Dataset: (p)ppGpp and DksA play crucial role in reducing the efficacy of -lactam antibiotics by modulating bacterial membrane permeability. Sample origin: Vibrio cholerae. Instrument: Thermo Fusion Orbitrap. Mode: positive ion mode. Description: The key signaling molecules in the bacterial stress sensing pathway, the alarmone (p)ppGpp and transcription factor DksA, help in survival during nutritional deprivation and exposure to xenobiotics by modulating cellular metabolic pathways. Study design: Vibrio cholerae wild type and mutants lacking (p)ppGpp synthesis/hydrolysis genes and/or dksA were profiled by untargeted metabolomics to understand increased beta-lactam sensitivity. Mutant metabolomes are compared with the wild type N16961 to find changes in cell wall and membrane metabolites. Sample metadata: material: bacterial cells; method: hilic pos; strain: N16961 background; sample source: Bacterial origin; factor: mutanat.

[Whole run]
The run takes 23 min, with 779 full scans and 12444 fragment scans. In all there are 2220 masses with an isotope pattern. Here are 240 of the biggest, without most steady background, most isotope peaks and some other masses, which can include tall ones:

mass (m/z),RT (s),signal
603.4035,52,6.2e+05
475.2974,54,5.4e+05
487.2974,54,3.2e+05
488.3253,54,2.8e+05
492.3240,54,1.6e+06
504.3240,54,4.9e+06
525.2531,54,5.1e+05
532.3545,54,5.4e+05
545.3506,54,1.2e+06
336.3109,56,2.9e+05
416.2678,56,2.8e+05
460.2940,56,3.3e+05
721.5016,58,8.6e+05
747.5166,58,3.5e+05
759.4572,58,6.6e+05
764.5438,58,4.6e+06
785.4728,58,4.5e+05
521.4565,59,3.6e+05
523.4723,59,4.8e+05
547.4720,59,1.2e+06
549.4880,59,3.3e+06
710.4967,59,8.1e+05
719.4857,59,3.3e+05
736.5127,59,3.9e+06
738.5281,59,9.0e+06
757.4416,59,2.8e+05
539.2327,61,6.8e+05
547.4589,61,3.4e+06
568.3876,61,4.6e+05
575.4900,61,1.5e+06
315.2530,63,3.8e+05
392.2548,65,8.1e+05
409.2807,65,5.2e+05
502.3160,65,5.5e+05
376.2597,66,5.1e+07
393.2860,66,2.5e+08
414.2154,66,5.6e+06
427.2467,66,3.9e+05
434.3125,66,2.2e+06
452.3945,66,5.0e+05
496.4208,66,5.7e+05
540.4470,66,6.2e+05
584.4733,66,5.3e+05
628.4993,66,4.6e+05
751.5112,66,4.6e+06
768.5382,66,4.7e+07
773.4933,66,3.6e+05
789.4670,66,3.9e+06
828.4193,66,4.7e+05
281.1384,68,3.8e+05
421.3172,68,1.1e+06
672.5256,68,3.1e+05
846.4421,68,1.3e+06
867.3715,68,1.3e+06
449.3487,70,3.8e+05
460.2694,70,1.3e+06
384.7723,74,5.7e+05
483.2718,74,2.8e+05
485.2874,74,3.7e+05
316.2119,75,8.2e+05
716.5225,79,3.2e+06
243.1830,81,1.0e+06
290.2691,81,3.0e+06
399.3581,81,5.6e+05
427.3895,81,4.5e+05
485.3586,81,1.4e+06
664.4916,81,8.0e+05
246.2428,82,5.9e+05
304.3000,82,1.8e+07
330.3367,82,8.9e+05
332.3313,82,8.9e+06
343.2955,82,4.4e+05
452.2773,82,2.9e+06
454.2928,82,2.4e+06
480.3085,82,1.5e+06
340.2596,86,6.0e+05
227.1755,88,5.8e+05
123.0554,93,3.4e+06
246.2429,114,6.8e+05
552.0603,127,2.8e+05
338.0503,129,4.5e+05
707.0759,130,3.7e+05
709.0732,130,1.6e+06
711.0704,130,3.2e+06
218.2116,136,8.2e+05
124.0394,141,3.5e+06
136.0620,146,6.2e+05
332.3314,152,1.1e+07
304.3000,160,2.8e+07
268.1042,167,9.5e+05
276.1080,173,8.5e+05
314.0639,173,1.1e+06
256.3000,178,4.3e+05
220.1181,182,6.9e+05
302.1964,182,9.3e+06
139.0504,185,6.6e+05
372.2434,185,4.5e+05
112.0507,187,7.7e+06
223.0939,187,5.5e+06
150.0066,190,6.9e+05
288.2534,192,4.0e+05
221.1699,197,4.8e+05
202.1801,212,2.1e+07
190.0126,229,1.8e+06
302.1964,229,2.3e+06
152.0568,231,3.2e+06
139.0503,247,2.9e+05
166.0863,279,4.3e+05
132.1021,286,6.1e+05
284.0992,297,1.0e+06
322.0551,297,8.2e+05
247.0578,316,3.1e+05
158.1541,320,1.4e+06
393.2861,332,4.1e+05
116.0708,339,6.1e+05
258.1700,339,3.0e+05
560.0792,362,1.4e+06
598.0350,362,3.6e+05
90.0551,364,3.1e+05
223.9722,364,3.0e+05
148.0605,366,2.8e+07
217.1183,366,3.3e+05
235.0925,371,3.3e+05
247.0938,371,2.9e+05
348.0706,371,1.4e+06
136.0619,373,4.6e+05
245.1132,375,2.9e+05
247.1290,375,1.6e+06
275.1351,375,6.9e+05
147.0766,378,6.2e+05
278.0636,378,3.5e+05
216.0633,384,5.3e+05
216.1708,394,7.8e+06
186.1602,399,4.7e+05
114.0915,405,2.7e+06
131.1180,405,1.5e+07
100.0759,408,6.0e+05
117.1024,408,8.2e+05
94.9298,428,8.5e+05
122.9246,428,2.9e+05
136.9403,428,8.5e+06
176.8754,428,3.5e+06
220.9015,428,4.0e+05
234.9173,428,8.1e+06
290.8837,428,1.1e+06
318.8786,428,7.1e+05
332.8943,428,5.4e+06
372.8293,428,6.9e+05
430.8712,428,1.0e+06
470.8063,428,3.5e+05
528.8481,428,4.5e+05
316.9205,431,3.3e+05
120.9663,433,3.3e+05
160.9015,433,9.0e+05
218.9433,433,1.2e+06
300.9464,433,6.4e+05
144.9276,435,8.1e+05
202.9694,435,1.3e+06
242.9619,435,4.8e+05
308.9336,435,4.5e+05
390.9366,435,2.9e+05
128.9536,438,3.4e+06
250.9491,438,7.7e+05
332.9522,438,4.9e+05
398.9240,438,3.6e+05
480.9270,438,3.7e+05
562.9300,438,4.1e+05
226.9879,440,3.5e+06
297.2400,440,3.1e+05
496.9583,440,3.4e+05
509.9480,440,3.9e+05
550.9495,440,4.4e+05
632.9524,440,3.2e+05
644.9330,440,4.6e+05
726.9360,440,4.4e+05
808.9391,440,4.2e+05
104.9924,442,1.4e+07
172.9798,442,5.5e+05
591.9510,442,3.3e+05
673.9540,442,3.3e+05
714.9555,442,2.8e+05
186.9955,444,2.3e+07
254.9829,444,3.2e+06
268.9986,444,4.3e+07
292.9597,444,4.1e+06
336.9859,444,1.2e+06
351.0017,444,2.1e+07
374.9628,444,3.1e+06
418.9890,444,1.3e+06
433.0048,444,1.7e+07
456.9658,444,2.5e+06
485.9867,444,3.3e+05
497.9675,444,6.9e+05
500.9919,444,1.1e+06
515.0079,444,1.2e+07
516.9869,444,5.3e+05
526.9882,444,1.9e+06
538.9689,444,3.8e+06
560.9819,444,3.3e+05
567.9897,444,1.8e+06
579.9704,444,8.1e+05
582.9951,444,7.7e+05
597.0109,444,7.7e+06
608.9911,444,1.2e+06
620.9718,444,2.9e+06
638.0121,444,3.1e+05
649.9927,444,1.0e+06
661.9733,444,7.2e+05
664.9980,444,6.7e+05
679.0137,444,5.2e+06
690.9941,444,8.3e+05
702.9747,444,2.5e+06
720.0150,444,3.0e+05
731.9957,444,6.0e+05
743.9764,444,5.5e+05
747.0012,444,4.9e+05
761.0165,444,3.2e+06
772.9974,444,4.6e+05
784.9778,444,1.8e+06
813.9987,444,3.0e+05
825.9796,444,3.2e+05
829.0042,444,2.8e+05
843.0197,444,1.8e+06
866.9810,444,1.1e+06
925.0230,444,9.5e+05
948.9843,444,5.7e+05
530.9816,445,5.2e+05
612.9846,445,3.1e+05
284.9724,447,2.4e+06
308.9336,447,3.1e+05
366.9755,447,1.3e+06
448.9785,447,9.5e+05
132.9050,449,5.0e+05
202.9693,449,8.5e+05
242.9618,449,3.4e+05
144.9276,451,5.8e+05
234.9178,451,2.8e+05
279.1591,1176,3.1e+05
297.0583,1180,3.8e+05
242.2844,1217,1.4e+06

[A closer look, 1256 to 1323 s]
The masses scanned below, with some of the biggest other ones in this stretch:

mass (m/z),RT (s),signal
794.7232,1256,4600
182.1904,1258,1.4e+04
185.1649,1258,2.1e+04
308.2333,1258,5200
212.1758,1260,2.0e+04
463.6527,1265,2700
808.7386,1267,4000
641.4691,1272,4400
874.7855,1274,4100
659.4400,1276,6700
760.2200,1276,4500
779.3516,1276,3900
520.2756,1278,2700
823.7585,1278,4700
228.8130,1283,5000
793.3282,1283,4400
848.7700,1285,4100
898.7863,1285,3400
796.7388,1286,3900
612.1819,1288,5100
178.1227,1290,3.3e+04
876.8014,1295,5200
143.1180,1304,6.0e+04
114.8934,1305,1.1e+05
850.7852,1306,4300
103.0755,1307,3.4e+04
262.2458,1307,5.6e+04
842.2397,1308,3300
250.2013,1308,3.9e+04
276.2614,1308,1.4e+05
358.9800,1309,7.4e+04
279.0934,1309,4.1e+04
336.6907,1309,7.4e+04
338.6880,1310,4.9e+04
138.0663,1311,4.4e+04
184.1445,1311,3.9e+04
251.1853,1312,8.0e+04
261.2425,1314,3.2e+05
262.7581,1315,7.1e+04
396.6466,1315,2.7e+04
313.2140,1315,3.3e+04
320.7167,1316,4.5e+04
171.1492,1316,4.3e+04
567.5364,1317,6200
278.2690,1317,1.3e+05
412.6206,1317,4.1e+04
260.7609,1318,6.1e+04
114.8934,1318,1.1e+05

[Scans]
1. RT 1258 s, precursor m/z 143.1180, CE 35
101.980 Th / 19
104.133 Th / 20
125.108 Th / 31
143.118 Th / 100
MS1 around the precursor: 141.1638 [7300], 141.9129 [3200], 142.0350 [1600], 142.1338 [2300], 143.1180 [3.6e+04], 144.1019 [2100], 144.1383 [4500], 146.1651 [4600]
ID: Ion C7H15N2O+, likely [M+H]+ of C7H14N2O; structure open.

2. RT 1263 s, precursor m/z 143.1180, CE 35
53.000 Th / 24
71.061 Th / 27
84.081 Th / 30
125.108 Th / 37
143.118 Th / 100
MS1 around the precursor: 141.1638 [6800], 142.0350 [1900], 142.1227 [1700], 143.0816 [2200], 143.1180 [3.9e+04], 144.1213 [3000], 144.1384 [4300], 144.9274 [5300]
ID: Ion C7H15N2O+, likely [M+H]+ of C7H14N2O; structure open. (p = 0.90).
Fragment ions: 143.118 C7H15N2O+ (precursor); 125.108 C7H13N2+ (loss of H2O); 84.081 C5H10N+ (loss of C2H5NO); 71.061 C3H7N2+ (loss of C4H8O)

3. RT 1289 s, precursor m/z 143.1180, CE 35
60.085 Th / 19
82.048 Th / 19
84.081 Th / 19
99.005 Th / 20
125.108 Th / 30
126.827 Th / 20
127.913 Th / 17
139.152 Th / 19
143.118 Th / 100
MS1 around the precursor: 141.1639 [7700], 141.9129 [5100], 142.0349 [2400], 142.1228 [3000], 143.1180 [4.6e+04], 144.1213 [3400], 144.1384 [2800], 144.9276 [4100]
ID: The ion is C7H15N2O+.

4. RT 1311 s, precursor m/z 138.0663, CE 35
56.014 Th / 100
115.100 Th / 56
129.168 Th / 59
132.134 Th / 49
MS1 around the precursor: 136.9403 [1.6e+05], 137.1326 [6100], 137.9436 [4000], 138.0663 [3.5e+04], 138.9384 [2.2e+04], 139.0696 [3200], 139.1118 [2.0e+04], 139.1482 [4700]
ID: The ion is C6H8N3O+. Much of the strong signal is not assigned to this ion.

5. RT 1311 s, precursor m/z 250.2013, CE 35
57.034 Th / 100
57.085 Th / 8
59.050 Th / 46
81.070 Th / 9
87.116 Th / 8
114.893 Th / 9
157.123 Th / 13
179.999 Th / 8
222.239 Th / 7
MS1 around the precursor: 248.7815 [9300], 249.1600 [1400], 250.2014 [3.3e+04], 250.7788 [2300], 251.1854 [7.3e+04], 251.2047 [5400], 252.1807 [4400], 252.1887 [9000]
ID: Ion C12H28NO4+, likely [M+NH4]+ of C12H24O4; structure open. (p = 0.80). Class: Organooxygen compounds.
Candidates for C12H24O4 [M+NH4]+, with the chance of each: C=CCOCC(C)OCC(C)OCC(C)O: 0.25; 2-[2-(2-prop-2-enoxypropoxy)propoxy]propan-1-ol, C=CCOC(C)COC(C)COC(C)CO: 0.10; none of these: 0.65
Fragment ions: 157.123 C9H17O2+; 81.070 C6H9+; 59.050 C3H7O+; 57.034 C3H5O+

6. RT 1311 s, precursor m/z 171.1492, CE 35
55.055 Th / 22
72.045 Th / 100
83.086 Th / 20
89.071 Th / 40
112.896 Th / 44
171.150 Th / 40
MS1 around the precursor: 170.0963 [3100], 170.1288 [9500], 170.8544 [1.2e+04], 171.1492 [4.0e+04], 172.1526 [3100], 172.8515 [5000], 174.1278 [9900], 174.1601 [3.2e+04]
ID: Tentatively 3-Cyclohexyl-1,1-dimethylurea, CN(C)C(=O)NC1CCCCC1 (C9H18N2O, [M+H]+). (p = 0.60).
Candidates for C9H18N2O [M+H]+, with the chance of each: 3-Cyclohexyl-1,1-dimethylurea, CN(C)C(=O)NC1CCCCC1: 0.60; N,N,4,4,6-pentamethyl-5,6-dihydro-1,3-oxazin-2-amine, CC1CC(C)(C)N=C(N(C)C)O1: 0.05; none of these: 0.35
Fragment ions: 171.150 C9H19N2O+ (precursor); 89.071 C3H9N2O+ (loss of C6H10); 83.086 C6H11+ (loss of C3H8N2O); 72.045 C3H6NO+ (loss of C6H13N); 55.055 C4H7+

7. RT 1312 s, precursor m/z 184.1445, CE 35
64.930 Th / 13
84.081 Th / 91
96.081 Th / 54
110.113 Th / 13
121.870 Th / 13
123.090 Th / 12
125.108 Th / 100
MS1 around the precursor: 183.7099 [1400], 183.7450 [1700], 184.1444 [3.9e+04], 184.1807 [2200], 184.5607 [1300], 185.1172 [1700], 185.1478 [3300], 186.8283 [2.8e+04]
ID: Tentative composition C9H18N3O+. (p = 0.82).
Fragment ions: 125.108 C7H13N2+ (loss of C2H5NO); 96.081 C6H10N+ (loss of C3H8N2O); 84.081 C5H10N+

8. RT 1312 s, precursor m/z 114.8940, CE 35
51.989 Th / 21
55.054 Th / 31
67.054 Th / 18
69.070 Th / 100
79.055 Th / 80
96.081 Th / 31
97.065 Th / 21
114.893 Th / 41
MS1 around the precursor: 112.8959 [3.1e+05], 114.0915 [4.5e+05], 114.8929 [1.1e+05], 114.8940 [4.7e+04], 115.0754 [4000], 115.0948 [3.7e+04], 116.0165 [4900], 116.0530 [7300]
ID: Unassigned.

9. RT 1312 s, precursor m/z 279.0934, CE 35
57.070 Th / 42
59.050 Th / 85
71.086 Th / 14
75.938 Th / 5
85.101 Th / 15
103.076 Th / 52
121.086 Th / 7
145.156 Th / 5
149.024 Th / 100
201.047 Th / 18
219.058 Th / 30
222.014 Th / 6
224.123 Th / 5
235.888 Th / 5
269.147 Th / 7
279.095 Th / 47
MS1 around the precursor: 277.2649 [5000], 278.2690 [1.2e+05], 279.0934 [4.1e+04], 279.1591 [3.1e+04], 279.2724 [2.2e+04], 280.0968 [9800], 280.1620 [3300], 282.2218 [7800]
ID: Tentative composition C18H16OP+. The spectrum may be mixed.

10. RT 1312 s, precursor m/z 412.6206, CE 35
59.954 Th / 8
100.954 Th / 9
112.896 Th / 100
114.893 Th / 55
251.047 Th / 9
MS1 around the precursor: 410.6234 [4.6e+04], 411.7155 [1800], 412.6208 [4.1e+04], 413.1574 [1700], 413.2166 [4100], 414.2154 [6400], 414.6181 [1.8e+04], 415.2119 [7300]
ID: Reads as inorganic or metal-containing ion. A better scan would help confirm this. (p = 0.78)

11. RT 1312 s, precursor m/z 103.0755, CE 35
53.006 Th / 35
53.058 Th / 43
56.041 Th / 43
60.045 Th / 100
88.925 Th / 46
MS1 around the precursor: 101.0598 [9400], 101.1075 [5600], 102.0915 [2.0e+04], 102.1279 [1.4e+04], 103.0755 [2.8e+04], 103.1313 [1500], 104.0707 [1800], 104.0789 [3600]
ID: Ion C5H11O2+, likely [M+H]+ of C5H10O2; structure open. Much of the strong signal is not assigned to this ion.

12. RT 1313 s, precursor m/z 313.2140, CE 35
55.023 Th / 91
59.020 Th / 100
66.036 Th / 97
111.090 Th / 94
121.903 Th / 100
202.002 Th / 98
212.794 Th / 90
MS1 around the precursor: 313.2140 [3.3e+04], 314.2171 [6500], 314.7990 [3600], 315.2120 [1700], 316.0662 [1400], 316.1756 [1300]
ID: The ion is C16H34KO3+. This ion alone may not settle the call. Much of the strong signal is not assigned to this ion.

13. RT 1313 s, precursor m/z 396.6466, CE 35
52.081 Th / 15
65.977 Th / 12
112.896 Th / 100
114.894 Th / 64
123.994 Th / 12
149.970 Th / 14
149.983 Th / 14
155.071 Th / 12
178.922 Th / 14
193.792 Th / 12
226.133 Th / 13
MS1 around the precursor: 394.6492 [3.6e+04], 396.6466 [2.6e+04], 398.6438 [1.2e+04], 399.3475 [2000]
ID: Reads as inorganic or metal-containing ion. (p = 0.80)

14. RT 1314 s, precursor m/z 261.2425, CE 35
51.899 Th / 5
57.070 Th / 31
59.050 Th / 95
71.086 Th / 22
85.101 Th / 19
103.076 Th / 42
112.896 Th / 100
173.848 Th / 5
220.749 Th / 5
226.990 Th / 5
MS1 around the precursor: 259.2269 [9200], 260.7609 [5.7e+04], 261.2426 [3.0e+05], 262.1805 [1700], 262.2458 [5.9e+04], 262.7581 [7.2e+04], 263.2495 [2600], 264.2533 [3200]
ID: Ion C15H33O3+, likely [M+H]+ of C15H32O3; structure open. (p = 0.96).
Candidates for C15H32O3 [M+H]+, with the chance of each: 1-[2-(2-methoxyethoxy)ethoxy]decane, CCCCCCCCCCOCCOCCOC: 0.45; none of these: 0.55
Fragment ions: 103.076 C5H11O2+; 85.101 C6H13+; 71.086 C5H11+; 59.050 C3H7O+; 57.070 C4H9+

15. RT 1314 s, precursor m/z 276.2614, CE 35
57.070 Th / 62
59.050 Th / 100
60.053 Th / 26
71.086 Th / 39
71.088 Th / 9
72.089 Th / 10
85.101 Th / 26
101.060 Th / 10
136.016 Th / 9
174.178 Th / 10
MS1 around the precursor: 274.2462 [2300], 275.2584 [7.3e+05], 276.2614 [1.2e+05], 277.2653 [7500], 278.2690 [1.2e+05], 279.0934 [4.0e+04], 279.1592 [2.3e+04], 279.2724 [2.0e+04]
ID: Ion C16H35O3+, likely [M+H]+ of C16H34O3; structure open. What was isolated is the M+1 isotope of that ion. (p = 0.91)

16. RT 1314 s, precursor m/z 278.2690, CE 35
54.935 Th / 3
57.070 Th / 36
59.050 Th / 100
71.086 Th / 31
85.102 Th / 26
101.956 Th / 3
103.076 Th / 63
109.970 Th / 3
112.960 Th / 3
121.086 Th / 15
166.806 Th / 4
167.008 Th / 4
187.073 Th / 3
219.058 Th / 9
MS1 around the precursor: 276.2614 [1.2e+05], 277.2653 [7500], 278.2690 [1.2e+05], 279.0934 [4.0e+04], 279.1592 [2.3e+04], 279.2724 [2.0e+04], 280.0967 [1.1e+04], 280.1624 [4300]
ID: Tentatively 1-[2-(2-methoxyethoxy)ethoxy]decane, CCCCCCCCCCOCCOCCOC or a related isomer (C15H32O3, [M+NH4]+). (p = 0.52). Class: Organooxygen compounds.
Fragment ions: 121.086 C5H13O3+; 103.076 C5H11O2+; 85.102 C6H13+; 71.086 C5H11+; 59.050 C3H7O+; 57.070 C4H9+

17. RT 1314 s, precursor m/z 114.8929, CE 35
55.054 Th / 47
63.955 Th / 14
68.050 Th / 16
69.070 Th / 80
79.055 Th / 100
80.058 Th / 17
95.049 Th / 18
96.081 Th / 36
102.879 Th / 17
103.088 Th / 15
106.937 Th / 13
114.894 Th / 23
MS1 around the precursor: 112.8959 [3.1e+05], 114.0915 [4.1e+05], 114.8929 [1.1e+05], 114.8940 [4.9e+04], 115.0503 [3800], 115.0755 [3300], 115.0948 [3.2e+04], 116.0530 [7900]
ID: Not annotated.

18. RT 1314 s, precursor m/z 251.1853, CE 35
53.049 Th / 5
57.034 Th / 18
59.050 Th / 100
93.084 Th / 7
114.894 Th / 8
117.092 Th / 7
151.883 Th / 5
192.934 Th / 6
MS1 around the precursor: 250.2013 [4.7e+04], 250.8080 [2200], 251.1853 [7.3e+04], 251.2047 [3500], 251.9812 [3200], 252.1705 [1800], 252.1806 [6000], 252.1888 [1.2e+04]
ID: Tentatively Tetrapropylene glycol, CC(O)COC(C)COC(C)COC(C)CO or a related isomer (C12H26O5, [M+H]+). (p = 0.51). Class: Organooxygen compounds.
Candidates for C12H26O5 [M+H]+, with the chance of each: Tetrapropylene glycol, CC(O)COC(C)COC(C)COC(C)CO: 0.32; CC(O)COCC(C)OC(C)COCC(C)O: 0.07; 1-[2-[2-(2-hydroxypropoxy)propoxy]propoxy]propan-2-ol, CC(O)COCC(C)OCC(C)OCC(C)O: 0.06; 3-[3-[3-(3-hydroxypropoxy)propoxy]propoxy]propan-1-ol, OCCCOCCCOCCCOCCCO: 0.04; none of these: 0.51
Fragment ions: 117.092 C6H13O2+; 59.050 C3H7O+; 57.034 C3H5O+

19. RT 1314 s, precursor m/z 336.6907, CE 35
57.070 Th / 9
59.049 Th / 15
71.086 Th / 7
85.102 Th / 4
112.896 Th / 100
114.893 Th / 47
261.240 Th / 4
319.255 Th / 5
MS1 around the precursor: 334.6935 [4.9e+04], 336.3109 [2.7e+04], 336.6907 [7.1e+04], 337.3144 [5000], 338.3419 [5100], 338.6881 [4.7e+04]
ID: Reads as inorganic or metal-containing ion. (p = 0.80)

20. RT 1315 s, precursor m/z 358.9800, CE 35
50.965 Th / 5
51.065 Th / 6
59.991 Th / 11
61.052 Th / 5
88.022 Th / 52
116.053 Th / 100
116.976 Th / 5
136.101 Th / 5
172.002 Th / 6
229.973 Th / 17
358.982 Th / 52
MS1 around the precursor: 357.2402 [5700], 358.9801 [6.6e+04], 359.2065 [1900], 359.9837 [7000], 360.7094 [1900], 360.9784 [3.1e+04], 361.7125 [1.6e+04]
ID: Reads as aluminium adduct ion (AlC15H8O7S+). (p = 0.62)

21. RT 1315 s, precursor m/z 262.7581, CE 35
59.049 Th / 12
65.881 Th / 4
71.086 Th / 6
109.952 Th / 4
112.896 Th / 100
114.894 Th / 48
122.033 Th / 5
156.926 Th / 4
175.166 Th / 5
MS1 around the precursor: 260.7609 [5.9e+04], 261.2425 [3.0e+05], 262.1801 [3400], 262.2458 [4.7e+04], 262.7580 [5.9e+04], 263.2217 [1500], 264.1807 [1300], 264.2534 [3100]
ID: Unassigned.

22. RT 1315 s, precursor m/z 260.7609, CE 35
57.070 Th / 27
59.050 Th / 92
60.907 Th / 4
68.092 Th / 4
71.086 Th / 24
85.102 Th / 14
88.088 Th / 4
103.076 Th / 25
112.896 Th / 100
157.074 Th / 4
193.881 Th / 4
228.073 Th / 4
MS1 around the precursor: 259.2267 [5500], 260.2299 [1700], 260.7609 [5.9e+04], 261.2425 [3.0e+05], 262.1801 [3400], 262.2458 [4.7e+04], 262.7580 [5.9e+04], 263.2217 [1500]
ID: No confident match or formula. The spectrum may be mixed.

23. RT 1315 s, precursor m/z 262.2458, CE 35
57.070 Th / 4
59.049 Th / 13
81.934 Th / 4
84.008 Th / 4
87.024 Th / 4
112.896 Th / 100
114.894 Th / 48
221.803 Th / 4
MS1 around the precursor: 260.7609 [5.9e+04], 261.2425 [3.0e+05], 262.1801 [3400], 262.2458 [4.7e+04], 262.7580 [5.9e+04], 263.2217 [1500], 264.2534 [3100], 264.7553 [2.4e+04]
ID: The ion is C15H33O3+. What was isolated is the M+1 isotope of that ion. The spectrum may be mixed.

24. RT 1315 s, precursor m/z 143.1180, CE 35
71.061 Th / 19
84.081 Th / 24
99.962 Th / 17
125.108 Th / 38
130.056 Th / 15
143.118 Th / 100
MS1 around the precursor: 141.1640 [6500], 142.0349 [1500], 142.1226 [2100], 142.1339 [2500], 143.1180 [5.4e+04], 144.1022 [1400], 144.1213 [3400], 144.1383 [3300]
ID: Ion C7H15N2O+, likely [M+H]+ of C7H14N2O; structure open. (p = 0.79).
Fragment ions: 143.118 C7H15N2O+ (precursor); 125.108 C7H13N2+ (loss of H2O); 84.081 C5H10N+ (loss of C2H5NO); 71.061 C3H7N2+ (loss of C4H8O)

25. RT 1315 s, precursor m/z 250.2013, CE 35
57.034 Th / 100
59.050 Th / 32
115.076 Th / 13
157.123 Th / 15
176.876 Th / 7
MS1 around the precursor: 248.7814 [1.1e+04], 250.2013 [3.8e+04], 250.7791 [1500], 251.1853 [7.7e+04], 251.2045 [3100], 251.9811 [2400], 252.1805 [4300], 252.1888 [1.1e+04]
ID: Tentative composition C12H28NO4+. (p = 0.67).
Candidates for C12H24O4 [M+NH4]+, with the chance of each: C=CCOCC(C)OCC(C)OCC(C)O: 0.31; 2-[2-(2-prop-2-enoxypropoxy)propoxy]propan-1-ol, C=CCOC(C)COC(C)COC(C)CO: 0.05; none of these: 0.64
Fragment ions: 157.123 C9H17O2+; 115.076 C6H11O2+; 59.050 C3H7O+; 57.034 C3H5O+

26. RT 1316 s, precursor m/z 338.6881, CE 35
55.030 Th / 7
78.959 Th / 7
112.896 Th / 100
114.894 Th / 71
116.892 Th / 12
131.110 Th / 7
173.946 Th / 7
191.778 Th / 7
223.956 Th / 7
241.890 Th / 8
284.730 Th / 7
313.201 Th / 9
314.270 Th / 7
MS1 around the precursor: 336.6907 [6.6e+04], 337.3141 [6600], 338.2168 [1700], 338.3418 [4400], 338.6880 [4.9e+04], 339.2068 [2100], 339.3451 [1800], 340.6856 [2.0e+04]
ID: Reads as inorganic or metal-containing ion. A better scan would help confirm this. (p = 0.78)

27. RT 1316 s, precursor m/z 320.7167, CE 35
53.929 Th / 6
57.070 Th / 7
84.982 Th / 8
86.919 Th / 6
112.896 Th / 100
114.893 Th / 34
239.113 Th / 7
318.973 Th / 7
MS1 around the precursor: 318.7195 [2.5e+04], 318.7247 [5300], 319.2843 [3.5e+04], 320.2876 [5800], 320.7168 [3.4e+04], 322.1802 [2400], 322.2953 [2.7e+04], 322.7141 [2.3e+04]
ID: Reads as inorganic or metal-containing ion. (p = 0.65)

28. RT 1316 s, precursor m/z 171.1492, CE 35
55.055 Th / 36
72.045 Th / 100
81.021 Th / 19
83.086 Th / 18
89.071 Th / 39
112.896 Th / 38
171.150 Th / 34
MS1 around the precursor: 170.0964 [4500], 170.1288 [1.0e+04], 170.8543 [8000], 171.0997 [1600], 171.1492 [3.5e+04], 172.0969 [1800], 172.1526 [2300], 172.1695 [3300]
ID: Tentatively 3-Cyclohexyl-1,1-dimethylurea, CN(C)C(=O)NC1CCCCC1 (C9H18N2O, [M+H]+). (p = 0.60).
Candidates for C9H18N2O [M+H]+, with the chance of each: 3-Cyclohexyl-1,1-dimethylurea, CN(C)C(=O)NC1CCCCC1: 0.60; N,N,4,4,6-pentamethyl-5,6-dihydro-1,3-oxazin-2-amine, CC1CC(C)(C)N=C(N(C)C)O1: 0.05; none of these: 0.35
Fragment ions: 171.150 C9H19N2O+ (precursor); 89.071 C3H9N2O+ (loss of C6H10); 83.086 C6H11+ (loss of C3H8N2O); 72.045 C3H6NO+ (loss of C6H13N); 55.055 C4H7+

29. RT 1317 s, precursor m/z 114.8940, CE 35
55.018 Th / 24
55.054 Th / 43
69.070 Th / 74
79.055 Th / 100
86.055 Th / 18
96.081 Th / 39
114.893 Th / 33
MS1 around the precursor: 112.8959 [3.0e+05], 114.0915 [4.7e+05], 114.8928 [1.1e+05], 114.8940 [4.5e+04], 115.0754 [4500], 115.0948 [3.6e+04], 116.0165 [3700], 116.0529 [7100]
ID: No confident match or formula.

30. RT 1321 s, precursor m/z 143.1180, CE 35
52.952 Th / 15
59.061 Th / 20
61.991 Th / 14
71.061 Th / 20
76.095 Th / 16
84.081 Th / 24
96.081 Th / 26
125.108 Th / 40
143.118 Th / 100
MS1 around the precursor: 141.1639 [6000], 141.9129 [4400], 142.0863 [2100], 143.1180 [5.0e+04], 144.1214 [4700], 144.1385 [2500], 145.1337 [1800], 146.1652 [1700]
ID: The ion is C7H15N2O+. (p = 1.00).
Fragment ions: 143.118 C7H15N2O+ (precursor); 125.108 C7H13N2+ (loss of H2O); 96.081 C6H10N+ (loss of CH5NO); 84.081 C5H10N+ (loss of C2H5NO); 71.061 C3H7N2+ (loss of C4H8O); 59.061 C2H7N2+ (loss of C5H8O)

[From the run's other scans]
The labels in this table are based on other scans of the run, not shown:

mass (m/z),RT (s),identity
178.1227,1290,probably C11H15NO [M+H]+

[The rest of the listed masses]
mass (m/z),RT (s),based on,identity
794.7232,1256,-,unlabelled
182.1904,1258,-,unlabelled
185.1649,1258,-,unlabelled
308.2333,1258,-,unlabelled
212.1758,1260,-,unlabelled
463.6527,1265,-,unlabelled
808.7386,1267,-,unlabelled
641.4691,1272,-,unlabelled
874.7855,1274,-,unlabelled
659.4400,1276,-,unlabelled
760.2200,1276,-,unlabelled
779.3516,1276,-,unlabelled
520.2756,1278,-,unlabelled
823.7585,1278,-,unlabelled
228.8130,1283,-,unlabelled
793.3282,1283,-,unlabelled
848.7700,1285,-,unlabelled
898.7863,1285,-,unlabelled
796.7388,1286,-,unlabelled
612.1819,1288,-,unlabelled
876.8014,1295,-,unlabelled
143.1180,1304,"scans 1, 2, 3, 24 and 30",probably C7H14N2O [M+H]+
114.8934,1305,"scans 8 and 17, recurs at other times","unlabelled (perhaps background, or a peak's tail)"
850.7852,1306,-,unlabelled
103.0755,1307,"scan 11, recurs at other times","probably C5H10O2 [M+H]+ (the spectrum may be mixed) (perhaps background, or a peak's tail)"
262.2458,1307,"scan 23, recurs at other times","perhaps an isotope peak of C15H33O3+ (perhaps background, or a peak's tail)"
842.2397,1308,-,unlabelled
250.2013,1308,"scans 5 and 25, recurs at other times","probably C12H24O4 [M+NH4]+ (perhaps background, or a peak's tail)"
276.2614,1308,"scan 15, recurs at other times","perhaps an isotope peak of C16H35O3+ (perhaps background, or a peak's tail)"
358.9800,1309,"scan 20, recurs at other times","probably an aluminium adduct ion (perhaps background, or a peak's tail)"
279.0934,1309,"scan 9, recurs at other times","tentatively C18H16OP+ (the spectrum may be mixed) (perhaps background, or a peak's tail)"
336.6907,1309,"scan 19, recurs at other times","probably an inorganic or metal-containing ion (perhaps background, or a peak's tail)"
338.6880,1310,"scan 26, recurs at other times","probably an inorganic or metal-containing ion (perhaps background, or a peak's tail)"
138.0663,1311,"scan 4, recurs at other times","probably C6H8N3O+ (the spectrum may be mixed) (perhaps background, or a peak's tail)"
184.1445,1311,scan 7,tentatively C9H18N3O+
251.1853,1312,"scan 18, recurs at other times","tentatively Tetrapropylene glycol or an isomer, C12H26O5 [M+H]+, usually a lab contaminant (perhaps background, or a peak's tail)"
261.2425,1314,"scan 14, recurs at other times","probably C15H32O3 [M+H]+ (perhaps background, or a peak's tail)"
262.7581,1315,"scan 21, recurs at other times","unlabelled (perhaps background, or a peak's tail)"
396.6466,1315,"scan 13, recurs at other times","probably an inorganic or metal-containing ion (perhaps background, or a peak's tail)"
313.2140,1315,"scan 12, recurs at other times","probably C16H34KO3+ (the spectrum may be mixed) (perhaps background, or a peak's tail)"
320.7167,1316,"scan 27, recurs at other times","probably an inorganic or metal-containing ion (perhaps background, or a peak's tail)"
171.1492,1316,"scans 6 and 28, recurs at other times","tentatively 3-Cyclohexyl-1,1-dimethylurea, C9H18N2O [M+H]+ (perhaps background, or a peak's tail)"
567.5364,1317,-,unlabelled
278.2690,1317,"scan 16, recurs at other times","tentatively 1-[2-(2-methoxyethoxy)ethoxy]decane or an isomer, C15H32O3 [M+NH4]+, usually a lab contaminant (perhaps background, or a peak's tail)"
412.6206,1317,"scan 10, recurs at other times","probably an inorganic or metal-containing ion (perhaps background, or a peak's tail)"
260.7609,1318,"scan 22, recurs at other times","unlabelled (perhaps background, or a peak's tail)"
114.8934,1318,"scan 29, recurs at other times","unlabelled (perhaps background, or a peak's tail)"